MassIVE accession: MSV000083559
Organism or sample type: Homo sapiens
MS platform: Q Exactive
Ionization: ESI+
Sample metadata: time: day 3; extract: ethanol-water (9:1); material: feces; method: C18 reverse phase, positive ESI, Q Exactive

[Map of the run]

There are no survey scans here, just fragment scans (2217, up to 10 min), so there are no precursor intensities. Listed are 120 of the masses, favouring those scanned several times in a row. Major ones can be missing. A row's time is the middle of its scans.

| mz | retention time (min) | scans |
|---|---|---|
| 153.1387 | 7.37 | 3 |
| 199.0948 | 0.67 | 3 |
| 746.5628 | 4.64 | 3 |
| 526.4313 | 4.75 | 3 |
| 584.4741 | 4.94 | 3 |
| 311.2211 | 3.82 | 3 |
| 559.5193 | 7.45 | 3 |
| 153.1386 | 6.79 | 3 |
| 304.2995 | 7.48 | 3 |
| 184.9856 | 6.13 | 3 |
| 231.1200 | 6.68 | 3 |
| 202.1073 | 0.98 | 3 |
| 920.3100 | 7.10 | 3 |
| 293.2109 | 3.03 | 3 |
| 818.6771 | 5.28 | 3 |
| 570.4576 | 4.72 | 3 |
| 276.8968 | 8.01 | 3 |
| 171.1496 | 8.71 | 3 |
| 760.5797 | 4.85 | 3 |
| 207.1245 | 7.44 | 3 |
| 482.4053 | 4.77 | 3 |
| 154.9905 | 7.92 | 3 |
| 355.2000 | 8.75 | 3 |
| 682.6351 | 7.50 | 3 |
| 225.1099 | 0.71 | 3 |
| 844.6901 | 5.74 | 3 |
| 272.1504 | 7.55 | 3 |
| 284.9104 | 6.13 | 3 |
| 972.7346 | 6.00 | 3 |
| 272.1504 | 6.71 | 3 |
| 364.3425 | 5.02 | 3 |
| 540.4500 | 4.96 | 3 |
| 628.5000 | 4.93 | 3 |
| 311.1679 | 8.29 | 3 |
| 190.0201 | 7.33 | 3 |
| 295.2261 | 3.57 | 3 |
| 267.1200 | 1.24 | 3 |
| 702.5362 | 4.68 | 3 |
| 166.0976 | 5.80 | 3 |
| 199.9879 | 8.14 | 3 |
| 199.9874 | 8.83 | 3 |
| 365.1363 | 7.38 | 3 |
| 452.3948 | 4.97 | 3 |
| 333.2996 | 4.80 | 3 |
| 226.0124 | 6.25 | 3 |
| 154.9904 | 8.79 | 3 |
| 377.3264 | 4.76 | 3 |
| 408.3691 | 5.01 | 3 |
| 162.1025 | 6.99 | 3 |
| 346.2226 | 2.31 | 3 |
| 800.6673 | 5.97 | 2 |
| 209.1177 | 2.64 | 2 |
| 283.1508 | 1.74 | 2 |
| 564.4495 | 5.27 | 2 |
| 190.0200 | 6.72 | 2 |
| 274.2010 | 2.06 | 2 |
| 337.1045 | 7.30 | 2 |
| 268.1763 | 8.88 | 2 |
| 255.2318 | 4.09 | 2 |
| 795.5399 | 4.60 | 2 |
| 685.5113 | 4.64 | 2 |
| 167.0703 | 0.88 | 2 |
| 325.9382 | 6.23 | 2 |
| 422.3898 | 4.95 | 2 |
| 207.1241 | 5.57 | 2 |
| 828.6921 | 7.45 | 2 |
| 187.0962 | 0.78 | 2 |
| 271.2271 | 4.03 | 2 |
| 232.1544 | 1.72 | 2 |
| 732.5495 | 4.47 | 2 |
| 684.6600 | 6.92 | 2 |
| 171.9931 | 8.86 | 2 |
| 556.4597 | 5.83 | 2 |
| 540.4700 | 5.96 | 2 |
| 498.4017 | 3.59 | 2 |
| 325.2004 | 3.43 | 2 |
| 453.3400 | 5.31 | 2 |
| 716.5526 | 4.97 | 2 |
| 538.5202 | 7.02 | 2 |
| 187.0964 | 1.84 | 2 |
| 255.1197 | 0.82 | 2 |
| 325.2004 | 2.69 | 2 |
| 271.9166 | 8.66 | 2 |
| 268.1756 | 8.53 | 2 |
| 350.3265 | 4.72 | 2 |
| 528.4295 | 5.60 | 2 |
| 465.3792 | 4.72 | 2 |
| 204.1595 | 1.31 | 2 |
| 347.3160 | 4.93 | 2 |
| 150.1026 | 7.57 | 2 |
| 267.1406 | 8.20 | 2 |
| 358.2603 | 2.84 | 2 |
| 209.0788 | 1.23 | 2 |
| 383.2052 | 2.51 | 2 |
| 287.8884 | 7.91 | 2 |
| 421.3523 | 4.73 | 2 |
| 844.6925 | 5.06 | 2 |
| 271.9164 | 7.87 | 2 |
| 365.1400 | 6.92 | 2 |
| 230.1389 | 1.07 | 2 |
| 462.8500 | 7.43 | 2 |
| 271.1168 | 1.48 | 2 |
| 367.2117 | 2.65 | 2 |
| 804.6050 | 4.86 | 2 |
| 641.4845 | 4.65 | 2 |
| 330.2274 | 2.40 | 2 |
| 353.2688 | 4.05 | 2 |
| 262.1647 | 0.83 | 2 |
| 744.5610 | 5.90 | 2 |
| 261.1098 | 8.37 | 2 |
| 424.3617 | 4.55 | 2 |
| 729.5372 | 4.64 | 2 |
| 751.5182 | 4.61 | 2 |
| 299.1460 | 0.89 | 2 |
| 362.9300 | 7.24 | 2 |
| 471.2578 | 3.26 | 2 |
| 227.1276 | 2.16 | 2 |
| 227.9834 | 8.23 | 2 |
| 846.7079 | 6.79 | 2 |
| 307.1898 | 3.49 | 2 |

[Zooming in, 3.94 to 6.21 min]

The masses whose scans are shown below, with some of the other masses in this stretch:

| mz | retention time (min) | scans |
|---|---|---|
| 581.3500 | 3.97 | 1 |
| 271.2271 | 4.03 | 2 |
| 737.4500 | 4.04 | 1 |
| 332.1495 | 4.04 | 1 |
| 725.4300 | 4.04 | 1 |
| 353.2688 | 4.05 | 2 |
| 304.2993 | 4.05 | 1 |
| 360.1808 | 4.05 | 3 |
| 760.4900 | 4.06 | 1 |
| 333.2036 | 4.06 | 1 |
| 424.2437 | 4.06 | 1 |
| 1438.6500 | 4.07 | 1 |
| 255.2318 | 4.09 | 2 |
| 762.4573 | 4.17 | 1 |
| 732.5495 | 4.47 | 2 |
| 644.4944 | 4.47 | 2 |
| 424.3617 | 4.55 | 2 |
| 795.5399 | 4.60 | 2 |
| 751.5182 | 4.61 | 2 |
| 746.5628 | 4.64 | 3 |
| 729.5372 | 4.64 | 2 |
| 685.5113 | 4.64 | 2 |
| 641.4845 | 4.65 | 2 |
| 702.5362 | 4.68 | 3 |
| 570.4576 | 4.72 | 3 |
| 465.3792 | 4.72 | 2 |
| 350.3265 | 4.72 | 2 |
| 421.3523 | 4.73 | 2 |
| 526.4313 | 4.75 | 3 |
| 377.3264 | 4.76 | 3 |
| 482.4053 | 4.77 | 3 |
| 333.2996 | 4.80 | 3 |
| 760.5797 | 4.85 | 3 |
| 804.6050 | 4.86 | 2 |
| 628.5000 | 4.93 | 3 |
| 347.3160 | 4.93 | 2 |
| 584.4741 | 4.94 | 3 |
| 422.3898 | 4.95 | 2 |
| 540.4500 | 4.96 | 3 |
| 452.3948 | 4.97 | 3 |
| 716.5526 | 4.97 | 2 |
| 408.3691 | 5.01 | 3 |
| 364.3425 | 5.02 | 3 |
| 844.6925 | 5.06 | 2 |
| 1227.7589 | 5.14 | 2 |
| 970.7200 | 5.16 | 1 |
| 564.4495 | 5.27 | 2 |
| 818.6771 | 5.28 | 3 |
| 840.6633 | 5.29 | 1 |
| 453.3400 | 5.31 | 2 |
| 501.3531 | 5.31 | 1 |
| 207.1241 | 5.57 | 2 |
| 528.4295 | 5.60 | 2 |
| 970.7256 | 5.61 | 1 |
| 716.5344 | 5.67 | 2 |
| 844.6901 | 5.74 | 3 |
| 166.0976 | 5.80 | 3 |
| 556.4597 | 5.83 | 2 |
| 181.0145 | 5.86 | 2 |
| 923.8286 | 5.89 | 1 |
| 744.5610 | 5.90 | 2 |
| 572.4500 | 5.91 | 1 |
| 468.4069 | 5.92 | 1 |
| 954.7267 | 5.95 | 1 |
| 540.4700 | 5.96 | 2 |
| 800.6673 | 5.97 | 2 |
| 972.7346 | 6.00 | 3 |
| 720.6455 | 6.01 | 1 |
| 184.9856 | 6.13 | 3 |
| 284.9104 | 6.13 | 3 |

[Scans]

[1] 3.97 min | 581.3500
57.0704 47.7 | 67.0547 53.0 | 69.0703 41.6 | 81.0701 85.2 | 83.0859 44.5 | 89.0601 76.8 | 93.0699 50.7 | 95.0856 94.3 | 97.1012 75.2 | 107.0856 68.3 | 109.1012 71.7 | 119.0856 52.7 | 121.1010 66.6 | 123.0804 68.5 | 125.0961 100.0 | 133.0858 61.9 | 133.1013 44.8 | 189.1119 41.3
Fragments with one fitting formula: 133.1013 C10H13+, 121.1010 C9H13+, 119.0856 C9H11+, 109.1012 C8H13+, 107.0856 C8H11+, 97.1012 C7H13+, 95.0856 C7H11+, 93.0699 C7H9+, 89.0601 C4H9O2+, 83.0859 C6H11+, 81.0701 C6H9+, 69.0703 C5H9+, 67.0547 C5H7+, 57.0704 C4H9+. Commonly read as 89.0601 (polyethylene glycol unit), though other structures fit. Ranked ion formulas (unconfirmed): C35H49O7+, score 0.14. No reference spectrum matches.

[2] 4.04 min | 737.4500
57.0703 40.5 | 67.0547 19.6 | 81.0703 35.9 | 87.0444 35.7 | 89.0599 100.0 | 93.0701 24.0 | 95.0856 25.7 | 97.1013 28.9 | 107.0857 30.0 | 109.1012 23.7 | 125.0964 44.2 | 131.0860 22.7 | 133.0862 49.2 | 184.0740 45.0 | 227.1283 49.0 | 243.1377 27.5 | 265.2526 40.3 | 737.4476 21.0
Fragments with one fitting formula: 131.0860 C10H11+, 109.1012 C8H13+, 107.0857 C8H11+, 97.1013 C7H13+, 95.0856 C7H11+, 93.0701 C7H9+, 89.0599 C4H9O2+, 87.0444 C4H7O2+, 81.0703 C6H9+, 67.0547 C5H7+, 57.0703 C4H9+. Commonly read as 89.0599 (polyethylene glycol unit), though other structures fit. Ranked ion formulas (unconfirmed): C40H65O12+, score 0.14. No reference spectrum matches.

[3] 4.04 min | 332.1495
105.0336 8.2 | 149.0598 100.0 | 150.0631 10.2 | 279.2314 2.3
[M+NH4]+ of C18H18O5; best candidate, uncertain: Diethylene glycol dibenzoate, O=C(OCCOCCOC(=O)c1ccccc1)c1ccccc1.
Peak assignments: 105.0336 = C7H5O+ | 149.0598 = C9H9O2+
Structure candidates for C18H18O5 [M+NH4]+, most likely first: Diethylene glycol dibenzoate, O=C(OCCOCCOC(=O)c1ccccc1)c1ccccc1, p=0.70 | not listed, p=0.30

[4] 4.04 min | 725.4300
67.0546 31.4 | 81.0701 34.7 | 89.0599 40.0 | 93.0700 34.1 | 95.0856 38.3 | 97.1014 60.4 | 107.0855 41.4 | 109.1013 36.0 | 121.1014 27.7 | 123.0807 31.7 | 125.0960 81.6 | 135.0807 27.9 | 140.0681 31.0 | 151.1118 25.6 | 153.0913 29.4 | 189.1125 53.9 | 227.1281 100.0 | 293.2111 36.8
Fragments with one fitting formula: 121.1014 C9H13+, 109.1013 C8H13+, 107.0855 C8H11+, 97.1014 C7H13+, 95.0856 C7H11+, 93.0700 C7H9+, 89.0599 C4H9O2+, 81.0701 C6H9+, 67.0546 C5H7+. Commonly read as 89.0599 (polyethylene glycol unit), though other structures fit. Ranked ion formulas (unconfirmed): C35H65O15+, score 0.21. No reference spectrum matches.

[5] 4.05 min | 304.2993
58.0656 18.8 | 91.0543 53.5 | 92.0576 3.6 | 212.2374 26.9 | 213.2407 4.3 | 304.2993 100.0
Tentatively Benzododecinium, CCCCCCCCCCCC[N+](C)(C)Cc1ccccc1 or a related isomer (C21H38N, [M]+). Class: Benzene and substituted derivatives.
Peak assignments: 58.0656 = C3H8N+ | 91.0543 = C7H7+ | 212.2374 = C14H30N+ (loss of C7H8) | 304.2993 = C21H38N+ precursor

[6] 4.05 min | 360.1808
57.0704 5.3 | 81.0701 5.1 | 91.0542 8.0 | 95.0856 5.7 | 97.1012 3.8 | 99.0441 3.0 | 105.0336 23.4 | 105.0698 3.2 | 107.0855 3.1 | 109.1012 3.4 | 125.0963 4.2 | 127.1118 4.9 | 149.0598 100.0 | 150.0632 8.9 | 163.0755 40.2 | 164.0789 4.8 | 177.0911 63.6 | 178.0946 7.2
Ion C20H26NO5+, likely [M+NH4]+ of C20H22O5; structure open.
Peak assignments: 57.0704 = C4H9+ | 81.0701 = C6H9+ | 91.0542 = C7H7+ | 95.0856 = C7H11+ | 105.0336 = C7H5O+ | 125.0963 = C8H13O+ | 127.1118 = C8H15O+ | 149.0598 = C9H9O2+ | 163.0755 = C10H11O2+ | 177.0911 = C11H13O2+
Structure candidates for C20H22O5 [M+NH4]+, most likely first: Di(propylene glycol) dibenzoate, CC(COCC(C)OC(=O)c1ccccc1)OC(=O)c1ccccc1, p=0.05 | O=C(CCc1ccccc1)OCCOCCOC(=O)c1ccccc1 (in silico), p=0.05 | not listed, p=0.90

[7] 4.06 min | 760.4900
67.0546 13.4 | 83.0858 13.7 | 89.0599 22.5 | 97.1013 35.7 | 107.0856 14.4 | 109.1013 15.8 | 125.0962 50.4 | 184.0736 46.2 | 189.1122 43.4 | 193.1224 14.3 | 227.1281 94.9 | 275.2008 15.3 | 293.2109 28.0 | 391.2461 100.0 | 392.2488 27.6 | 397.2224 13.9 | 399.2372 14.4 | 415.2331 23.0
Fragments with one fitting formula: 109.1013 C8H13+, 107.0856 C8H11+, 97.1013 C7H13+, 89.0599 C4H9O2+, 83.0858 C6H11+, 67.0546 C5H7+. Commonly read as 89.0599 (polyethylene glycol unit), though other structures fit. No confident formula. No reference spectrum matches.

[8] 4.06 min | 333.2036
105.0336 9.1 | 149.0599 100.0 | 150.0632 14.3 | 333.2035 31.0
Tentative composition C20H29O4+. Possibly formed in the source.
Peak assignments: 105.0336 = C7H5O+ | 149.0599 = C9H9O2+ | 333.2035 = C20H29O4+ precursor

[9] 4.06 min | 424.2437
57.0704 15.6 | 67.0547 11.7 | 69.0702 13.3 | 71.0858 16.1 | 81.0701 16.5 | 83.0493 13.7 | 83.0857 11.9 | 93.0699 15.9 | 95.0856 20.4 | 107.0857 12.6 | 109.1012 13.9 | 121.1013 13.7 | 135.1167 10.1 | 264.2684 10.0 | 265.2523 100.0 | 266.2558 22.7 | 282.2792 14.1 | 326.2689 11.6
Losses from the precursor: H3PO4 to 326.2689. Fragments with one fitting formula: 135.1167 C10H15+, 121.1013 C9H13+, 109.1012 C8H13+, 107.0857 C8H11+, 95.0856 C7H11+, 93.0699 C7H9+, 83.0857 C6H11+, 81.0701 C6H9+, 71.0858 C5H11+, 69.0702 C5H9+, 67.0547 C5H7+, 57.0704 C4H9+. Ranked ion formulas (unconfirmed): C19H39NO7P+, score 0.19. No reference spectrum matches.

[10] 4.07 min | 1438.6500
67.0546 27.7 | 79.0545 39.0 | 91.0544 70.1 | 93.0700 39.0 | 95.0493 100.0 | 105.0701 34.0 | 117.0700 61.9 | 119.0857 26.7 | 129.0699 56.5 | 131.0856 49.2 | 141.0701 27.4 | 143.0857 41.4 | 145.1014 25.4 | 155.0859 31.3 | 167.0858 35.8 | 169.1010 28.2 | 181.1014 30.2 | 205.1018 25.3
Fragments with one fitting formula: 169.1010 C13H13+, 155.0859 C12H11+, 145.1014 C11H13+, 143.0857 C11H11+, 141.0701 C11H9+, 131.0856 C10H11+, 129.0699 C10H9+, 119.0857 C9H11+, 117.0700 C9H9+, 105.0701 C8H9+, 93.0700 C7H9+, 91.0544 C7H7+, 79.0545 C6H7+, 67.0546 C5H7+. Commonly read as 91.0544 (benzyl or tropylium), though other structures fit. No confident formula. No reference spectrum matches.

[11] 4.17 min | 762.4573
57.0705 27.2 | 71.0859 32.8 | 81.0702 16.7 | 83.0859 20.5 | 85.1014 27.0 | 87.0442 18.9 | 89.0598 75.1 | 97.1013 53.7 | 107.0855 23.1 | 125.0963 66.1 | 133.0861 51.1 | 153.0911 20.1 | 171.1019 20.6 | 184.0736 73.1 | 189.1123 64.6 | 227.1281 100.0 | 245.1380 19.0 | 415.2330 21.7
Fragments with one fitting formula: 107.0855 C8H11+, 97.1013 C7H13+, 89.0598 C4H9O2+, 87.0442 C4H7O2+, 85.1014 C6H13+, 83.0859 C6H11+, 81.0702 C6H9+, 71.0859 C5H11+, 57.0705 C4H9+. Commonly read as 89.0598 (polyethylene glycol unit), though other structures fit. No confident formula. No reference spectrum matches.

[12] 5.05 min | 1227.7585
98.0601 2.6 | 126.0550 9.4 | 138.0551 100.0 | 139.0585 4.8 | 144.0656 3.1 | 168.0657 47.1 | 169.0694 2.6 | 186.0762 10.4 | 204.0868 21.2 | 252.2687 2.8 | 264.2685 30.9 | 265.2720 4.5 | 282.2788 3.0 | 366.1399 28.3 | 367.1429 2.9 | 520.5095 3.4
Tentatively CCCCCCCCCCCCCC=CC(O)C(COC1OC(CO)C(OC2OC(CO)C(OC3OC(CO)C(O)C(O)C3NC(C)=O)C(OC3OC(CO)C(O)C(O)C3O)C2O)C(O)C1O)NC(=O)CCCCCCCCCCCCCCC or a related isomer (C60H110N2O23, [M+H]+).
Peak assignments: 126.0550 = C6H8NO2+ | 138.0551 = C7H8NO2+ | 168.0657 = C8H10NO3+ | 186.0762 = C8H12NO4+ | 204.0868 = C8H14NO5+ | 264.2685 = C18H34N+ | 366.1399 = C14H24NO10+

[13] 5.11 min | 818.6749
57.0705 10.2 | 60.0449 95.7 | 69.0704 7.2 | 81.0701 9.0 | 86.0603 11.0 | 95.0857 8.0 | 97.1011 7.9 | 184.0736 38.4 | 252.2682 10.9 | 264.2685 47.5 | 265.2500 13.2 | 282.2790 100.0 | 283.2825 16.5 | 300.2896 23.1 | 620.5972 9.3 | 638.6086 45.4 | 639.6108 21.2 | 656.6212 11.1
Losses from the precursor: C6H10O5 to 656.6212, C6H12O6 to 638.6086. Fragments with one fitting formula: 97.1011 C7H13+, 95.0857 C7H11+, 86.0603 C4H8NO+, 81.0701 C6H9+, 69.0704 C5H9+, 60.0449 C2H6NO+, 57.0705 C4H9+. No confident formula. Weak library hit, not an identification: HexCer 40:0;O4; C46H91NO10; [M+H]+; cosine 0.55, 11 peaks. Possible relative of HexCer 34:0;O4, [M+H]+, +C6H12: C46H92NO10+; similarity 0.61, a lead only.

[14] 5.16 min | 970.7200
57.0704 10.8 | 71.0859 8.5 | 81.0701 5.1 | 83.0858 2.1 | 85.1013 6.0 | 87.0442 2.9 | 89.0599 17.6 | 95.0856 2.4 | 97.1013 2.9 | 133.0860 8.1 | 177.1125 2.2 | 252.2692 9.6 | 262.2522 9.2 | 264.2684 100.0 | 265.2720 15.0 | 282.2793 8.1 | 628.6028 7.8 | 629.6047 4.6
Tentatively the lipid Hex2Cer 42:3;O2 (C54H99NO13, [M+H]+).
Peak assignments: 57.0704 = C4H9+ | 71.0859 = C5H11+ | 81.0701 = C6H9+ | 85.1013 = C6H13+ | 252.2692 = C17H34N+ | 262.2522 = C18H32N+ | 264.2684 = C18H34N+ | 282.2793 = C18H36NO+ | 628.6028 = C42H78NO2+ | 629.6047 = C39H81O5+

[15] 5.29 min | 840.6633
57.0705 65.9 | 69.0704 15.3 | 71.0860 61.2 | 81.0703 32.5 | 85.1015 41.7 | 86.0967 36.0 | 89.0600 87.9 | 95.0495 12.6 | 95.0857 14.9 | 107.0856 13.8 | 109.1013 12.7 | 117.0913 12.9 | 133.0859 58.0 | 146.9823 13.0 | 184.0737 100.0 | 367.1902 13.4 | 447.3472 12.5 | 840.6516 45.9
Fragments with one fitting formula: 109.1013 C8H13+, 107.0856 C8H11+, 95.0857 C7H11+, 89.0600 C4H9O2+, 86.0967 C5H12N+, 85.1015 C6H13+, 81.0703 C6H9+, 71.0860 C5H11+, 69.0704 C5H9+, 57.0705 C4H9+. Commonly read as 89.0600 (polyethylene glycol unit), though other structures fit. No confident formula. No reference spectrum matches.

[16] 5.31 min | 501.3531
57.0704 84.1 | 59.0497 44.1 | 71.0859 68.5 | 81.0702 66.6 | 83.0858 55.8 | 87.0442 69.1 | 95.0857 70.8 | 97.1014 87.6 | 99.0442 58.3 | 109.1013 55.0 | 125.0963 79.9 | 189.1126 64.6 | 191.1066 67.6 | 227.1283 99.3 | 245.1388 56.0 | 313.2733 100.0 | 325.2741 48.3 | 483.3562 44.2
Fragments with one fitting formula: 109.1013 C8H13+, 97.1014 C7H13+, 95.0857 C7H11+, 87.0442 C4H7O2+, 83.0858 C6H11+, 81.0702 C6H9+, 71.0859 C5H11+, 59.0497 C3H7O+, 57.0704 C4H9+. Ranked ion formulas (unconfirmed): C26H49N2O7+, score 0.15. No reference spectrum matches.

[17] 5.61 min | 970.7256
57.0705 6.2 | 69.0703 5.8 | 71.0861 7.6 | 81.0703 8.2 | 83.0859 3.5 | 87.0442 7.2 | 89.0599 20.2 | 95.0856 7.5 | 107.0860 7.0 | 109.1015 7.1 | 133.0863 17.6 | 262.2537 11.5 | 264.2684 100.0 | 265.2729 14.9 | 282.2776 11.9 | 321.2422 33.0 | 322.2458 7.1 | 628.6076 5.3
Tentatively the lipid Hex2Cer 42:3;O2 (C54H99NO13, [M+H]+).
Peak assignments: 57.0705 = C4H9+ | 69.0703 = C5H9+ | 71.0861 = C5H11+ | 81.0703 = C6H9+ | 87.0442 = C4H7O2+ | 95.0856 = C7H11+ | 107.0860 = C8H11+ | 109.1015 = C8H13+ | 262.2537 = C18H32N+ | 264.2684 = C18H34N+ | 282.2776 = C18H36NO+ | 321.2422 = C20H33O3+ | 628.6076 = C42H78NO2+

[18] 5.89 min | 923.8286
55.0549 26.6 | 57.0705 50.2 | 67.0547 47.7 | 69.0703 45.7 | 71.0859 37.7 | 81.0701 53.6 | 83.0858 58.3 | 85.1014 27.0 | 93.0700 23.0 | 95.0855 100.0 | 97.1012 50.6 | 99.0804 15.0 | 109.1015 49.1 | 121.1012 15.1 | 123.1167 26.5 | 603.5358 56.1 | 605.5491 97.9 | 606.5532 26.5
Fragments with one fitting formula: 123.1167 C9H15+, 121.1012 C9H13+, 109.1015 C8H13+, 97.1012 C7H13+, 95.0855 C7H11+, 93.0700 C7H9+, 85.1014 C6H13+, 83.0858 C6H11+, 81.0701 C6H9+, 71.0859 C5H11+, 69.0703 C5H9+, 67.0547 C5H7+, 57.0705 C4H9+, 55.0549 C4H7+. No confident formula. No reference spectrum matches.

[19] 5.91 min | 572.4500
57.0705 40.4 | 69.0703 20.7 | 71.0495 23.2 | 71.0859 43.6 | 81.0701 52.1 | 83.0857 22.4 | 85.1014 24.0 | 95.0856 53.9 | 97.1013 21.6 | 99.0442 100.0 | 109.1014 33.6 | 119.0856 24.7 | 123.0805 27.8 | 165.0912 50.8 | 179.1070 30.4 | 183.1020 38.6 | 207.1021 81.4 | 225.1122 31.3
Tentative composition C32H62NO7+.
Peak assignments: 57.0705 = C4H9+ | 69.0703 = C5H9+ | 71.0495 = C4H7O+ | 71.0859 = C5H11+ | 81.0701 = C6H9+ | 83.0857 = C6H11+ | 85.1014 = C6H13+ | 95.0856 = C7H11+ | 97.1013 = C7H13+ | 99.0442 = C5H7O2+ | 109.1014 = C8H13+ | 119.0856 = C9H11+ | 123.0805 = C8H11O+ | 165.0912 = C10H13O2+ | 179.1070 = C11H15O2+ | 183.1020 = C10H15O3+ | 207.1021 = C12H15O3+ | 225.1122 = C12H17O4+

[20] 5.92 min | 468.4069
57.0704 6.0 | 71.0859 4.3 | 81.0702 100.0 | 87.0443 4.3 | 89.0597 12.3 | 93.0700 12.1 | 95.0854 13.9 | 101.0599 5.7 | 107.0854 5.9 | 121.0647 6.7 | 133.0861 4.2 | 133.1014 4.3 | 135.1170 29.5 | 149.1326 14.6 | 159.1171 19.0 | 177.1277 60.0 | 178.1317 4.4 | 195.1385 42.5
Ion C28H54NO4+, likely [M+NH4]+ of C28H50O4; structure open. This scan alone may not settle the call.
Peak assignments: 57.0704 = C4H9+ | 71.0859 = C5H11+ | 81.0702 = C6H9+ | 87.0443 = C4H7O2+ | 93.0700 = C7H9+ | 95.0854 = C7H11+ | 101.0599 = C5H9O2+ | 107.0854 = C8H11+ | 121.0647 = C8H9O+ | 133.1014 = C10H13+ | 135.1170 = C10H15+ | 149.1326 = C11H17+ | 159.1171 = C12H15+ | 177.1277 = C12H17O+ | 195.1385 = C12H19O2+

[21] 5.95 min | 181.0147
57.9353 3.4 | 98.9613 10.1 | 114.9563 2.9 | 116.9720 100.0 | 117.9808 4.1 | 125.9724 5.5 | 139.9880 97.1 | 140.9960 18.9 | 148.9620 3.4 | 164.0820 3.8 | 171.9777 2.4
Likely inorganic or metal-containing ion.

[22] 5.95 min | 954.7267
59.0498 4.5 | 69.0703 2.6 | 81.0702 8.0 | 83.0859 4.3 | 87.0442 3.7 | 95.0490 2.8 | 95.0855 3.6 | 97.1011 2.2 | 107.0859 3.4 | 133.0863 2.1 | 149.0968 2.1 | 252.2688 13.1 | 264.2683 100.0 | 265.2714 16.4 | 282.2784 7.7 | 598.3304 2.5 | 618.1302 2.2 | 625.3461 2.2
Tentative composition C54H100NO12+.
Peak assignments: 59.0498 = C3H7O+ | 81.0702 = C6H9+ | 83.0859 = C6H11+ | 252.2688 = C17H34N+ | 264.2683 = C18H34N+ | 282.2784 = C18H36NO+

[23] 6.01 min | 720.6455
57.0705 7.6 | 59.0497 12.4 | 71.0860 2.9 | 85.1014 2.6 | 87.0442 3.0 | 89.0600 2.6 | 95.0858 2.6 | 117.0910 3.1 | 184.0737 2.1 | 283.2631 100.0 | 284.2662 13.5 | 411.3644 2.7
Likely the lipid Cer 43:0;O4 (C43H87NO5, [M+Na]+). This ion alone may not settle the call.
Peak assignments: 57.0705 = C4H9+ | 59.0497 = C3H7O+ | 283.2631 = C18H35O2+

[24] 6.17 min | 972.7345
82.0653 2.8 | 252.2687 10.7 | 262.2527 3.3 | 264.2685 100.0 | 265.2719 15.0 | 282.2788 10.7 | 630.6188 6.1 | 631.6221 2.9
Ion C54H102NO13+, likely [M+H]+ of C54H101NO13; structure open. Class: Sphingolipids.
Peak assignments: 252.2687 = C17H34N+ | 264.2685 = C18H34N+ | 282.2788 = C18H36NO+ | 630.6188 = C42H80NO2+

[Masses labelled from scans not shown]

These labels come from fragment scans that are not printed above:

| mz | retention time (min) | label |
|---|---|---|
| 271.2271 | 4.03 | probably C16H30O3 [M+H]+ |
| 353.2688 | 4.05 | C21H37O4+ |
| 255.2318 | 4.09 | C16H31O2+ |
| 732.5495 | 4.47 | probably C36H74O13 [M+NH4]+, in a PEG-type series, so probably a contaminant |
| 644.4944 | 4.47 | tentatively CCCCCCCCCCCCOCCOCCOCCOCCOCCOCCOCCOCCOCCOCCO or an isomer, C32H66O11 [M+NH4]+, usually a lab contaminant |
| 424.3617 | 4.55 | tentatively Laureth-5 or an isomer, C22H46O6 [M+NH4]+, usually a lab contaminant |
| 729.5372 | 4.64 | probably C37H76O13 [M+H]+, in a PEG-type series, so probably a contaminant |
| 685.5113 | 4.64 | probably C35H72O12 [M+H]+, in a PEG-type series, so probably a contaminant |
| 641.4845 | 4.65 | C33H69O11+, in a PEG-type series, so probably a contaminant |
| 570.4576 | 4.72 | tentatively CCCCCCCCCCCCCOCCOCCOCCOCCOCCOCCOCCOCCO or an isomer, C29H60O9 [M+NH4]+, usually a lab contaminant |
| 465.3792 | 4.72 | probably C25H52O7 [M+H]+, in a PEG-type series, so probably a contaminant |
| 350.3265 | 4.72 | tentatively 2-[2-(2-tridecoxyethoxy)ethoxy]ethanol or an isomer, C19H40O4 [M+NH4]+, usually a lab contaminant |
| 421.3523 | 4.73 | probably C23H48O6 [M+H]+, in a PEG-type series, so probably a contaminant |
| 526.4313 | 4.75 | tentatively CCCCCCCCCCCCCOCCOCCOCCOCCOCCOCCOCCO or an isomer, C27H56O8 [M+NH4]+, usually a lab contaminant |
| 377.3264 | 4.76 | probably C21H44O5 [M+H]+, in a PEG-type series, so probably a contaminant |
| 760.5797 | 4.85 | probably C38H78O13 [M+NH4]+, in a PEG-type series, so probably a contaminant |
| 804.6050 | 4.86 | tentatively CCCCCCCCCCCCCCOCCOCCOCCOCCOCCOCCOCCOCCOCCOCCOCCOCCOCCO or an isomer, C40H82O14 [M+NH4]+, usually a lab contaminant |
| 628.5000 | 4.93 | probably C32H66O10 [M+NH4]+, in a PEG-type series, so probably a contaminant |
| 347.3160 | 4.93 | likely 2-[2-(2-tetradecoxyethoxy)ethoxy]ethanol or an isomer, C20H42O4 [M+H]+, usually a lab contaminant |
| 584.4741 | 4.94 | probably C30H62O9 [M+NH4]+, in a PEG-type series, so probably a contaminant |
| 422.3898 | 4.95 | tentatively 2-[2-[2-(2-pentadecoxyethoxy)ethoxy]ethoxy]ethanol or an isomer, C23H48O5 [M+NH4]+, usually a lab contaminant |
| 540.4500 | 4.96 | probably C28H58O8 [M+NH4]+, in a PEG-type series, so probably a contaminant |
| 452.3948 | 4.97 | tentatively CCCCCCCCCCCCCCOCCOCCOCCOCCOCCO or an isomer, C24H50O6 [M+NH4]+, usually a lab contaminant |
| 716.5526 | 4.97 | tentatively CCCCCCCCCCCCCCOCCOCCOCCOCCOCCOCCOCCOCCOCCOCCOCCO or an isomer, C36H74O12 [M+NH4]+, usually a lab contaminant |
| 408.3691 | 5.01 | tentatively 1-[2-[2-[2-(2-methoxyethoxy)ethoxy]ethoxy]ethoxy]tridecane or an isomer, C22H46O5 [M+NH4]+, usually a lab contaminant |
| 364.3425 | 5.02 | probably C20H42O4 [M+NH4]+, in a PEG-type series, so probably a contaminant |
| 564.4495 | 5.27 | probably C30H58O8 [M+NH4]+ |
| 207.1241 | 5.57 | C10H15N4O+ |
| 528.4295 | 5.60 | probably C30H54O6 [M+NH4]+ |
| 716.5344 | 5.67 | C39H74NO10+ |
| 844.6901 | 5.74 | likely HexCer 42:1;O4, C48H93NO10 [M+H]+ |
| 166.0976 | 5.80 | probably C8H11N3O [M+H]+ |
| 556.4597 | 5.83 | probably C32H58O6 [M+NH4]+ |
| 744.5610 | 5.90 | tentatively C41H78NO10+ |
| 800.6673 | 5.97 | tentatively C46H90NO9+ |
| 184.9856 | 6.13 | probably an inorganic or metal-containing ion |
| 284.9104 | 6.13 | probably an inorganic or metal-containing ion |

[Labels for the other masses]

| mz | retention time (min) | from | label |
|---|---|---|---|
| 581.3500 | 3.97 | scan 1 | unknown |
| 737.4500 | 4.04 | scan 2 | unknown |
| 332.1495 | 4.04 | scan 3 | tentatively Diethylene glycol dibenzoate, C18H18O5 [M+NH4]+, usually a lab contaminant |
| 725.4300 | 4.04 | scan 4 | unknown |
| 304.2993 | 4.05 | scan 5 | tentatively Benzododecinium or an isomer, C21H38N [M]+, usually a lab contaminant |
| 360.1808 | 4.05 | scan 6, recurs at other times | probably C20H22O5 [M+NH4]+ (perhaps background, or a peak's tail) |
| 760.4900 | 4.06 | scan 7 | unknown |
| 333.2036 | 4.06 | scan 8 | tentatively C20H29O4+ |
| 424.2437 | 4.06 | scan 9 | unknown |
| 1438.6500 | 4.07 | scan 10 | unknown |
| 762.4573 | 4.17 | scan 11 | unknown |
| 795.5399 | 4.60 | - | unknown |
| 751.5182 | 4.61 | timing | probably [M+Na]+ of the molecule that gives 729.5372 (C37H76O13), in a PEG-type series, so probably a contaminant |
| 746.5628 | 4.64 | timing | probably [M+NH4]+ of the molecule that gives 729.5372 (C37H76O13), in a PEG-type series, so probably a contaminant |
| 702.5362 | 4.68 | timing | probably [M+NH4]+ of the molecule that gives 685.5113 (C35H72O12), in a PEG-type series, so probably a contaminant |
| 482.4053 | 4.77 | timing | probably [M+NH4]+ of the molecule that gives 465.3792 (C25H52O7), in a PEG-type series, so probably a contaminant |
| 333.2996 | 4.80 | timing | probably [M+H]+ of the molecule that gives 350.3265 (tentatively 2-[2-(2-tridecoxyethoxy)ethoxy]ethanol or an isomer), usually a lab contaminant |
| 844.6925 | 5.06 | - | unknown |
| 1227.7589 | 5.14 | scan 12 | tentatively CCCCCCCCCCCCCC=CC(O)C(COC1OC(CO)C(OC2OC(CO)C(OC3OC(CO)C(O)C(O)C3NC(C)=O)C(OC3OC(CO)C(O)C(O)C3O)C2O)C(O)C1O)NC(=O)CCCCCCCCCCCCCCC or an isomer, C60H110N2O23 [M+H]+ |
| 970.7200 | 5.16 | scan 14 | tentatively Hex2Cer 42:3;O2, C54H99NO13 [M+H]+ |
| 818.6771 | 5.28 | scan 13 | unknown |
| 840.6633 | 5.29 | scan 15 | unknown |
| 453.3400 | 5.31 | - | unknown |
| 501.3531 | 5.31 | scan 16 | unknown |
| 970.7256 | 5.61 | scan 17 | tentatively Hex2Cer 42:3;O2, C54H99NO13 [M+H]+ |
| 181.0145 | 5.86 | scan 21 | probably an inorganic or metal-containing ion |
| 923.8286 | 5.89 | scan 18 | unknown |
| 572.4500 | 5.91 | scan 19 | tentatively C32H62NO7+ |
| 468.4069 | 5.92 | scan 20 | probably C28H50O4 [M+NH4]+ |
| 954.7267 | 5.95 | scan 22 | tentatively C54H100NO12+ |
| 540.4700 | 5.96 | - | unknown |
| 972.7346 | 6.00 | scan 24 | probably C54H101NO13 [M+H]+ |
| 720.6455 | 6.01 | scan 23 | likely Cer 43:0;O4, C43H87NO5 [M+Na]+ |

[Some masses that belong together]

- At 4.64 min, 3 masses probably come from one molecule, C37H76O13, in a PEG-type series, so probably a contaminant: 729.5372 [M+H]+, 751.5182 [M+Na]+ and 746.5628 [M+NH4]+.
- At 4.64 min, 2 masses probably come from one molecule, C35H72O12, in a PEG-type series, so probably a contaminant: 685.5113 [M+H]+ and 702.5362 [M+NH4]+.
- At 4.72 min, 2 masses probably come from one molecule, C25H52O7, in a PEG-type series, so probably a contaminant: 465.3792 [M+H]+ and 482.4053 [M+NH4]+.
- At 4.72 min, 2 masses probably come from one molecule, tentatively 2-[2-(2-tridecoxyethoxy)ethoxy]ethanol or an isomer (C19H40O4), usually a lab contaminant: 350.3265 [M+NH4]+ and 333.2996 [M+H]+.